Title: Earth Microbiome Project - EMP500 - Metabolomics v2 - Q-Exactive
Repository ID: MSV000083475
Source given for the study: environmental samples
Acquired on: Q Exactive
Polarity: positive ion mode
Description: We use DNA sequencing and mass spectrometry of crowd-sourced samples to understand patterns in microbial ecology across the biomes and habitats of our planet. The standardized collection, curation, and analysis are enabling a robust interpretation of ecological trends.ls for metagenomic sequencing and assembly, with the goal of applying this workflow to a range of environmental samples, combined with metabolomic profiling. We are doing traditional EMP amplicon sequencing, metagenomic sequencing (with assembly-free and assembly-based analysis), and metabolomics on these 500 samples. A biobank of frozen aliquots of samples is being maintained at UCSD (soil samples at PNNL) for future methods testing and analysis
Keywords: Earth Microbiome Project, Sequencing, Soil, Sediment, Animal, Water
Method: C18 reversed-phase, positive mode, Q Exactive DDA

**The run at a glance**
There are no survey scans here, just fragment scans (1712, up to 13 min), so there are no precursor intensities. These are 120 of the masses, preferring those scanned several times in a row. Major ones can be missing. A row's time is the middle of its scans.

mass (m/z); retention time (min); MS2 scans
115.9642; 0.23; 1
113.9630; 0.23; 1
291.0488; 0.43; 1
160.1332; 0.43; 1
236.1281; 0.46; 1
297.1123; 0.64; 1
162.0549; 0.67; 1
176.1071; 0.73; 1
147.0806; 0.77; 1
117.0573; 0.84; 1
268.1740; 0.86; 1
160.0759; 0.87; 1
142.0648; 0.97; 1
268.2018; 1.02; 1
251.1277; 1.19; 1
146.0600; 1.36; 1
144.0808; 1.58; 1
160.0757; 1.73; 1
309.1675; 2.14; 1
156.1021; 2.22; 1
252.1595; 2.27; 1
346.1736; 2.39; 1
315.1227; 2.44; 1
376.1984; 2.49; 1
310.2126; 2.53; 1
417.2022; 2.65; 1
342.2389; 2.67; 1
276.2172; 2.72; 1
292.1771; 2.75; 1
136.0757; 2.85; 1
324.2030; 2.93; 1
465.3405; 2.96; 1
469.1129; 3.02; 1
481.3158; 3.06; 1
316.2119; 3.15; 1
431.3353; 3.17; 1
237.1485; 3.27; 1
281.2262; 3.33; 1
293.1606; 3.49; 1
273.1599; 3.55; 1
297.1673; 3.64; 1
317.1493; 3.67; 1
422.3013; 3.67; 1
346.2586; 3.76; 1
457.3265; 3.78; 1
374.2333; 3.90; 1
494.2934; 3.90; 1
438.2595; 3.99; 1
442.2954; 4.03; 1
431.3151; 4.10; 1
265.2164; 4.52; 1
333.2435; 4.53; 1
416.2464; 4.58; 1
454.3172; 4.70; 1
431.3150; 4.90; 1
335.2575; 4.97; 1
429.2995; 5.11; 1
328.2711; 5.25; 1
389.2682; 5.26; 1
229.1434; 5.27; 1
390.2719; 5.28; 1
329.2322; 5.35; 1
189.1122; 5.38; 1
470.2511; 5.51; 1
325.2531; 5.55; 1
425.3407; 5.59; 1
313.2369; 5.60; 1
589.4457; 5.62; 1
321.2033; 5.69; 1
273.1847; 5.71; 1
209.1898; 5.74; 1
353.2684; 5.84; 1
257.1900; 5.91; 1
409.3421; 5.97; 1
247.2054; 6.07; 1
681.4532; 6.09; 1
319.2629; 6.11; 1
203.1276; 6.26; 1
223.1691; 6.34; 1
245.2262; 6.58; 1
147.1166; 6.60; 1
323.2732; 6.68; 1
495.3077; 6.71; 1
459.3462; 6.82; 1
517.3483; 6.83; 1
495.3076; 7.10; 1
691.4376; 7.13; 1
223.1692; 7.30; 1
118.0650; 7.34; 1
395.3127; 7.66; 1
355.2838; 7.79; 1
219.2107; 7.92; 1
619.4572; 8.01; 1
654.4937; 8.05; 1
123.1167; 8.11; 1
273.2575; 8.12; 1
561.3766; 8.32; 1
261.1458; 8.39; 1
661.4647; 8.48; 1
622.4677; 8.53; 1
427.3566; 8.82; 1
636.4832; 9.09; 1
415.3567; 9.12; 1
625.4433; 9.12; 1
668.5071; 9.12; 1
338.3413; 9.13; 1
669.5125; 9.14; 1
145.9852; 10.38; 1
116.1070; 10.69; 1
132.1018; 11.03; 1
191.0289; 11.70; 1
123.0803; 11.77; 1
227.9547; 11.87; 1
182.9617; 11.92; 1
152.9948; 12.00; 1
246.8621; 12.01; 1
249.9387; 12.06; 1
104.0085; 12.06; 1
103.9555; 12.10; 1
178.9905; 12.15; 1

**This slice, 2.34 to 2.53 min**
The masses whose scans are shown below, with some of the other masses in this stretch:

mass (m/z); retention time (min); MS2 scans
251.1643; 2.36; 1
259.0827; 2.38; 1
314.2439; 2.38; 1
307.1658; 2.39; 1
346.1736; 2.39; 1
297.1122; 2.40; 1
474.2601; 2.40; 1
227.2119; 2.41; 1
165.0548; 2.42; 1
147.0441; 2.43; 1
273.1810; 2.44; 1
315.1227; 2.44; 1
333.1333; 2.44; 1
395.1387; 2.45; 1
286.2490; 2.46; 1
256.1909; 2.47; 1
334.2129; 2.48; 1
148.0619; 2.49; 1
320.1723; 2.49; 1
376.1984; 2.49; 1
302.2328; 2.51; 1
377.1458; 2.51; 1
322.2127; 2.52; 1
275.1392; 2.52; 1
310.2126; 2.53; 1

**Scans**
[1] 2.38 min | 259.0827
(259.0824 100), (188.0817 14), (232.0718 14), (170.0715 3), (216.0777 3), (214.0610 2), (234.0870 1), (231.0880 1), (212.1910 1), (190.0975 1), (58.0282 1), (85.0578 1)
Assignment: Ion C12H11N4O3+, likely [M+H]+ of C12H10N4O3; structure open. Likely class: Pteridines and derivatives.
Annotated peaks: 58.0282 C2H4NO+; 170.0715 C10H8N3+ (loss of C2H3NO3); 188.0817 C10H10N3O+ (loss of C2HNO2); 214.0610 C11H8N3O2+ (loss of CH3NO); 231.0880 C11H11N4O2+ (loss of CO); 232.0718 C11H10N3O3+ (loss of HCN); 259.0824 C12H11N4O3+ (precursor)
Possible structures for C12H10N4O3 [M+H]+ (probability): 8-methoxy-7-methyl-1H-benzo[g]pteridine-2,4-dione, COc1cc2nc3[nH]c(=O)[nH]c(=O)c3nc2cc1C 0.10; 11-hydroxylumichrome, Cc1cc2nc3[nH]c(=O)[nH]c(=O)c3nc2cc1CO 0.07; other 0.83

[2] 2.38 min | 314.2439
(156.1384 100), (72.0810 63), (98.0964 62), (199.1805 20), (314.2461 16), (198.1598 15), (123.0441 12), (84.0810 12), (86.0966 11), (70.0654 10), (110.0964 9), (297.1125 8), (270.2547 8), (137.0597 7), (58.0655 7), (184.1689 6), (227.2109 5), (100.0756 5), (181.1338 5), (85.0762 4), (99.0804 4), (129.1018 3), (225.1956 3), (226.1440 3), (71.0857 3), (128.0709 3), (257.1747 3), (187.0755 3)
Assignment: Best ion formula, uncertain: C16H32N3O3+.
Annotated peaks: 58.0655 C3H8N+; 70.0654 C4H8N+; 72.0810 C4H10N+; 84.0810 C5H10N+; 85.0762 C4H9N2+; 86.0966 C5H12N+; 98.0964 C6H12N+; 100.0756 C5H10NO+; 110.0964 C7H12N+; 123.0441 C7H7O2+; 137.0597 C8H9O2+; 156.1384 C9H18NO+ (loss of C7H14N2O2); 181.1338 C10H17N2O+ (loss of C6H15NO2); 184.1689 C11H22NO+ (loss of C5H10N2O2); 198.1598 C10H20N3O+ (loss of C6H12O2); 199.1805 C11H23N2O+ (loss of C5H9NO2); 227.2109 C13H27N2O+ (loss of C3H5NO2); 270.2547 C15H32N3O+ (loss of CO2); 314.2461 C16H32N3O3+ (precursor)

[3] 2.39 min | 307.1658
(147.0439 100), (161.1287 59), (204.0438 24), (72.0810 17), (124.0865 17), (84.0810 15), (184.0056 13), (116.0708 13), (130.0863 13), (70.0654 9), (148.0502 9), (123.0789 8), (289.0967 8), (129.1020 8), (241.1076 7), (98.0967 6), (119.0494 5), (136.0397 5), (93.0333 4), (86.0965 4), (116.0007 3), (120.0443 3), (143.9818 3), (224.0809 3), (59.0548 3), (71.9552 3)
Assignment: Ion C16H23N2O4+, likely [M+H]+ of C16H22N2O4; structure open.
Annotated peaks: 70.0654 C4H8N+; 72.0810 C4H10N+; 84.0810 C5H10N+; 93.0333 C6H5O+; 98.0967 C6H12N+; 116.0708 C5H10NO2+ (loss of C11H13NO2); 119.0494 C8H7O+ (loss of C8H16N2O3); 129.1020 C6H13N2O+ (loss of C10H10O3); 130.0863 C6H12NO2+ (loss of C10H11NO2); 136.0397 C7H6NO2+ (loss of C9H17NO2); 147.0439 C9H7O2+ (loss of C7H16N2O2); 161.1287 C7H17N2O2+ (loss of C9H6O2)

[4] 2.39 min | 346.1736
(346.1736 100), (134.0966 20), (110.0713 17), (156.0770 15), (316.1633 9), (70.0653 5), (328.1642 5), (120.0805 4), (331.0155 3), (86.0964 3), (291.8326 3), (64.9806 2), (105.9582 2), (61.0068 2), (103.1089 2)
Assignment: Best ion formula, uncertain: C16H25N3NaO4+. Another ion of the same compound would help confirm this.
Annotated peaks: 70.0653 C4H8N+; 86.0964 C5H12N+; 110.0713 C5H8N3+; 120.0805 C8H10N+; 134.0966 C9H12N+; 156.0770 C6H10N3O2+ (loss of C10H15NaO2); 316.1633 C15H23N3NaO3+ (loss of CH2O); 346.1736 C16H25N3NaO4+ (precursor)

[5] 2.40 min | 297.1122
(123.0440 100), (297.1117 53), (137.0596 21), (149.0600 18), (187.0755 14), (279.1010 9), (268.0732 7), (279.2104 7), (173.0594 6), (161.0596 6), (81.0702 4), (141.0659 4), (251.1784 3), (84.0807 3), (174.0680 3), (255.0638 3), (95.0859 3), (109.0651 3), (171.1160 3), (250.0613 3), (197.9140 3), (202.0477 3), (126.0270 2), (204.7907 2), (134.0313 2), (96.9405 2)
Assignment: Ion formula C18H17O4+; adduct and structure open.
Annotated peaks: 81.0702 C6H9+; 123.0440 C7H7O2+ (loss of C11H10O2); 137.0596 C8H9O2+ (loss of C10H8O2); 149.0600 C9H9O2+ (loss of C9H8O2); 161.0596 C10H9O2+ (loss of C8H8O2); 173.0594 C11H9O2+ (loss of C7H8O2); 187.0755 C12H11O2+ (loss of C6H6O2); 279.1010 C18H15O3+ (loss of H2O); 297.1117 C18H17O4+ (precursor)

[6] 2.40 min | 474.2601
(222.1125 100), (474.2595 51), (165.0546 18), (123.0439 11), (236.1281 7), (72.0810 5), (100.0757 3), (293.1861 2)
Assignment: Likely Di-dihydrocaffeoyl spermidine, O=C(CCc1ccc(O)c(O)c1)NCCCCNCCCNC(=O)CCc1ccc(O)c(O)c1 (C25H35N3O6, [M+H]+). Likely class: Phenols.
Annotated peaks: 72.0810 C4H10N+; 123.0439 C7H7O2+ from *Cc1ccc(O)c(O)c1; 165.0546 C9H9O3+ from *C(=O)CCc1ccc(O)c(O)c1; 222.1125 C12H16NO3+ from *CCCNC(=O)CCc1ccc(O)c(O)c1; 236.1281 C13H18NO3+ from *CCCCNC(=O)CCc1ccc(O)c(O)c1; 474.2595 C25H36N3O6+ (precursor)
Possible structures for C25H35N3O6 [M+H]+ (probability): Di-dihydrocaffeoyl spermidine, O=C(CCc1ccc(O)c(O)c1)NCCCCNCCCNC(=O)CCc1ccc(O)c(O)c1 0.82; NCCCCN(CCCNC(=O)CCc1ccc(O)c(O)c1)C(=O)CCc1ccc(O)c(O)c1 0.06; NCCCNCCCCN(C(=O)CCc1ccc(O)c(O)c1)C(=O)CCc1ccc(O)c(O)c1 0.03; NCCCN(CCCCNC(=O)CCc1ccc(O)c(O)c1)C(=O)CCc1ccc(O)c(O)c1 0.03; other 0.06

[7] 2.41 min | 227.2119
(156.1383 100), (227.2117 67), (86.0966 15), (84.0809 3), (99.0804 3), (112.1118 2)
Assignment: Ion C13H27N2O+, likely [M+H]+ of C13H26N2O; structure open.
Annotated peaks: 86.0966 C5H12N+ (loss of C8H15NO); 156.1383 C9H18NO+ (loss of C4H9N); 227.2117 C13H27N2O+ (precursor)

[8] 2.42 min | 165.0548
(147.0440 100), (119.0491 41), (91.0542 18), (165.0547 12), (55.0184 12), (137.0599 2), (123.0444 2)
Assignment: Ion formula C9H9O3+; adduct and structure open. Likely class: Cinnamic acids and derivatives.
Annotated peaks: 55.0184 C3H3O+ (loss of C6H6O2); 91.0542 C7H7+ (loss of C2H2O3); 119.0491 C8H7O+ (loss of CH2O2); 147.0440 C9H7O2+ (loss of H2O); 165.0547 C9H9O3+ (precursor)

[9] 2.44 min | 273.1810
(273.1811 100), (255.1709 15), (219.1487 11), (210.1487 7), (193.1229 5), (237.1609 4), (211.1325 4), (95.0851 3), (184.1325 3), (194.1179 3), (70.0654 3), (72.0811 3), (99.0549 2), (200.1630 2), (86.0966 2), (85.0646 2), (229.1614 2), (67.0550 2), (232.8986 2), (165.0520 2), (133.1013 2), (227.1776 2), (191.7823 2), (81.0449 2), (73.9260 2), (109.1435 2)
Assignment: Best ion formula, uncertain: C13H25N2O4+.
Annotated peaks: 67.0550 C5H7+; 70.0654 C4H8N+; 72.0811 C4H10N+; 81.0449 C4H5N2+ (loss of C9H20O4); 85.0646 C5H9O+ (loss of C8H16N2O3); 86.0966 C5H12N+ (loss of C8H13NO4); 95.0851 C7H11+ (loss of C6H14N2O4); 99.0549 C4H7N2O+ (loss of C9H18O3); 184.1325 C10H18NO2+ (loss of C3H7NO2); 193.1229 C12H17O2+; 194.1179 C11H16NO2+; 210.1487 C12H20NO2+ (loss of CH5NO2); 211.1325 C12H19O3+ (loss of CH6N2O); 219.1487 C13H19N2O+ (loss of 3 H2O); 255.1709 C13H23N2O3+ (loss of H2O); 273.1811 C13H25N2O4+ (precursor)

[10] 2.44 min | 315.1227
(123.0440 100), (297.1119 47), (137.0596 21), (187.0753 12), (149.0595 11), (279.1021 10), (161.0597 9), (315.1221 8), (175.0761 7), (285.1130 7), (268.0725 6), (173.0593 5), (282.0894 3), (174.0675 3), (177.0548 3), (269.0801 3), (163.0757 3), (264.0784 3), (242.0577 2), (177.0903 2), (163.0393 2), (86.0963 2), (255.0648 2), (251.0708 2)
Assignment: Ion C18H19O5+, likely [M+H]+ of C18H18O5; structure open.
Annotated peaks: 123.0440 C7H7O2+ (loss of C11H12O3); 137.0596 C8H9O2+ (loss of C10H10O3); 149.0595 C9H9O2+ (loss of C9H10O3); 161.0597 C10H9O2+ (loss of C8H10O3); 173.0593 C11H9O2+ (loss of C7H10O3); 175.0761 C11H11O2+ (loss of C7H8O3); 187.0753 C12H11O2+ (loss of C6H8O3); 279.1021 C18H15O3+ (loss of 2 H2O); 297.1119 C18H17O4+ (loss of H2O); 315.1221 C18H19O5+ (precursor)

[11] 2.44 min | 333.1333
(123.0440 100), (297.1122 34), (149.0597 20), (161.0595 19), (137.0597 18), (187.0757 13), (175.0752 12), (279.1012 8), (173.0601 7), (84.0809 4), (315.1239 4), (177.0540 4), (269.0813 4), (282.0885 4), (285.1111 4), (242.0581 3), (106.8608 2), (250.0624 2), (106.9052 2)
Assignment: Ion C18H21O6+, likely [M+H]+ of C18H20O6; structure open.
Annotated peaks: 123.0440 C7H7O2+; 137.0597 C8H9O2+ (loss of C10H12O4); 149.0597 C9H9O2+ (loss of C9H12O4); 161.0595 C10H9O2+ (loss of C8H12O4); 173.0601 C11H9O2+ (loss of C7H12O4); 175.0752 C11H11O2+ (loss of C7H10O4); 177.0540 C10H9O3+ (loss of C8H12O3); 187.0757 C12H11O2+ (loss of C6H10O4); 279.1012 C18H15O3+ (loss of 3 H2O); 297.1122 C18H17O4+ (loss of 2 H2O)
Possible structures for C18H20O6 [M+H]+ (probability): OCC1C(Cc2ccc(O)c(O)c2)COC1c1ccc(O)c(O)c1 (in silico) 0.09; OCC(=Cc1ccc(O)c(O)c1)C(CO)Cc1ccc(O)c(O)c1 0.06; other 0.85

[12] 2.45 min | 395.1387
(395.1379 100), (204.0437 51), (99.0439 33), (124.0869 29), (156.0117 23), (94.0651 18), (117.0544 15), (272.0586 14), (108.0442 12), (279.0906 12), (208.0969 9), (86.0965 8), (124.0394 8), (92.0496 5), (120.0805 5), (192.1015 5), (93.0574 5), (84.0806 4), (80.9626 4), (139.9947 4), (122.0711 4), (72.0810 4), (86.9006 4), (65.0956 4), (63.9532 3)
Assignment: Ion C17H23N4O5S+, likely [M+H]+ of C17H22N4O5S; structure open. Likely class: Benzene and substituted derivatives. This scan alone may not settle the call.
Annotated peaks: 72.0810 C4H10N+; 84.0806 C5H10N+; 86.0965 C5H12N+; 92.0496 C6H6N+; 94.0651 C6H8N+; 99.0439 C5H7O2+; 108.0442 C6H6NO+; 117.0544 C5H9O3+; 120.0805 C8H10N+; 122.0711 C6H8N3+; 124.0394 C6H6NO2+; 124.0869 C6H10N3+; 156.0117 C6H6NO2S+; 192.1015 C11H14NO2+; 208.0969 C11H14NO3+ (loss of C6H9N3O2S); 272.0586 C11H14NO5S+ (loss of C6H9N3); 279.0906 C12H15N4O2S+ (loss of C5H8O3); 395.1379 C17H23N4O5S+ (precursor)
Possible structures for C17H22N4O5S [M+H]+ (probability): Cc1cc(C)nc(NS(=O)(=O)c2ccc(NC3CC(O)C(CO)O3)cc2)n1 (in silico) 0.14; other 0.86

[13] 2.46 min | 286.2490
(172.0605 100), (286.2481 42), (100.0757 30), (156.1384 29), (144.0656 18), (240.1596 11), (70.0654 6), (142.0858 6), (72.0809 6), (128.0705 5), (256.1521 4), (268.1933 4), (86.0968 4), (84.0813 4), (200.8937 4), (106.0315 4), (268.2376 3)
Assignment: Ion formula C15H32N3O2+; adduct and structure open. This scan alone may not settle the call. Some main peaks are unassigned, so the spectrum may be mixed.

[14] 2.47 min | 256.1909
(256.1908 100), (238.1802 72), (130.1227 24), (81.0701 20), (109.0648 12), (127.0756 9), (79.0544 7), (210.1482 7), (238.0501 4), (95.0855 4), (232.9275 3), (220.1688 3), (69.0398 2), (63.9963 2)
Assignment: Ion formula C14H26NO3+; adduct and structure open.
Annotated peaks: 79.0544 C6H7+ (loss of C8H19NO3); 81.0701 C6H9+ (loss of C8H17NO3); 95.0855 C7H11+ (loss of C7H15NO3); 109.0648 C7H9O+ (loss of C7H17NO2); 127.0756 C7H11O2+ (loss of C7H15NO); 130.1227 C7H16NO+ (loss of C7H10O2); 210.1482 C12H20NO2+ (loss of C2H6O); 220.1688 C14H22NO+ (loss of 2 H2O); 238.1802 C14H24NO2+ (loss of H2O); 256.1908 C14H26NO3+ (precursor)

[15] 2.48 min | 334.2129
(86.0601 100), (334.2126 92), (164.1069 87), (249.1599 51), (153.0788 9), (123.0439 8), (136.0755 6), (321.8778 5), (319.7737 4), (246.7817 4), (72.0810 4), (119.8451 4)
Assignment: Ion C18H28N3O3+, likely [M+H]+ of C18H27N3O3; structure open.
Annotated peaks: 72.0810 C4H10N+; 86.0601 C4H8NO+; 123.0439 C7H7O2+; 136.0755 C8H10NO+ (loss of C10H18N2O2); 164.1069 C10H14NO+ (loss of C8H14N2O2); 249.1599 C14H21N2O2+ (loss of C4H7NO); 334.2126 C18H28N3O3+ (precursor)

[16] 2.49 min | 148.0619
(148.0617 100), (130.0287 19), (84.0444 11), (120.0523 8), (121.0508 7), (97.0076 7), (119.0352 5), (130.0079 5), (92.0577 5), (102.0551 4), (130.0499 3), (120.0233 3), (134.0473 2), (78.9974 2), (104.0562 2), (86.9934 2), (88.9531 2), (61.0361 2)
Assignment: Precursor loses HCN to 121.0508. Fragments with one fitting formula: 130.0499 C5H8NO3+, 121.0508 C5H5N4+, 119.0352 C5H3N4+, 102.0551 C4H8NO2+, 84.0444 C4H6NO+. Possible markers: 84.0444 (glutamate or glutamine fragment).

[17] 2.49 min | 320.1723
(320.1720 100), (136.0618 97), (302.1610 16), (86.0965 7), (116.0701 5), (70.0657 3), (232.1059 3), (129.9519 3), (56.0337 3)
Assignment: Ion C15H22N5O3+, likely [M+H]+ of C15H21N5O3; structure open.
Annotated peaks: 86.0965 C5H12N+; 116.0701 C5H10NO2+; 136.0618 C5H6N5+ (loss of C10H16O3); 302.1610 C15H20N5O2+ (loss of H2O); 320.1720 C15H22N5O3+ (precursor)
Possible structures for C15H21N5O3 [M+H]+ (probability): O=C(O)CCCCCCCCC(=O)Nc1ncnc2nc[nH]c12 (in silico) 0.22; other 0.78

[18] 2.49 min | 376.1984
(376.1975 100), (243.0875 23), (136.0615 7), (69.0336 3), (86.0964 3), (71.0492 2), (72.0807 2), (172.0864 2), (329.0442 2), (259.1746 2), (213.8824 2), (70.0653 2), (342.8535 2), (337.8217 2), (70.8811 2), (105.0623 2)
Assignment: Formula candidates: C18H26N5O4+ 0.08. Fragments with one fitting formula: 172.0864 C10H10N3+, 136.0615 C5H6N5+, 86.0964 C5H12N+, 72.0807 C4H10N+, 71.0492 C4H7O+, 70.0653 C4H8N+, 69.0336 C4H5O+. Possible markers: 136.0615 (protonated adenine).

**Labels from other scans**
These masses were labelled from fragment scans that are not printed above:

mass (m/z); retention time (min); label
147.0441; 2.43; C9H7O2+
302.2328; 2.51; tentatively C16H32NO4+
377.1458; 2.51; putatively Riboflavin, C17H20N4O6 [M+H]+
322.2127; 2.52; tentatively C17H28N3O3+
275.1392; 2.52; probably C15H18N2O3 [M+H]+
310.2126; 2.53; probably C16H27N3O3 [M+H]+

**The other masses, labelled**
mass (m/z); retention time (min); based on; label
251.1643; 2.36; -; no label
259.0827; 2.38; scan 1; probably C12H10N4O3 [M+H]+
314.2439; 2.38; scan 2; tentatively C16H32N3O3+
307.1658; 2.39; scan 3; probably C16H22N2O4 [M+H]+
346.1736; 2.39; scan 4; tentatively C16H25N3NaO4+
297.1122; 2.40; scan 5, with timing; probably [M+H-2H2O]+ of the molecule that gives 333.1333 (C18H20O6)
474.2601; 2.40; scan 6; likely Di-dihydrocaffeoyl spermidine, C25H35N3O6 [M+H]+
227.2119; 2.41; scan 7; probably C13H26N2O [M+H]+
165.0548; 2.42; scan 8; C9H9O3+
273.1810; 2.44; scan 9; tentatively C13H25N2O4+
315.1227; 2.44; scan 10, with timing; probably [M+H-H2O]+ of the molecule that gives 333.1333 (C18H20O6)
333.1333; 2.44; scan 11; probably C18H20O6 [M+H]+
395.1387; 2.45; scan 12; probably C17H22N4O5S [M+H]+
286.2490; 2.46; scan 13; probably C15H32N3O2+ (the spectrum may be mixed)
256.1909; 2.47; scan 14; C14H26NO3+
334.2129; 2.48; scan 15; probably C18H27N3O3 [M+H]+
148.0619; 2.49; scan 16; no label
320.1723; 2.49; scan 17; probably C15H21N5O3 [M+H]+
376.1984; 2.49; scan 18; no label

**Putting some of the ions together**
- At 2.44 min, 3 masses probably come from one molecule, C18H20O6: 333.1333 [M+H]+, 315.1227 [M+H-H2O]+ and 297.1122 [M+H-2H2O]+.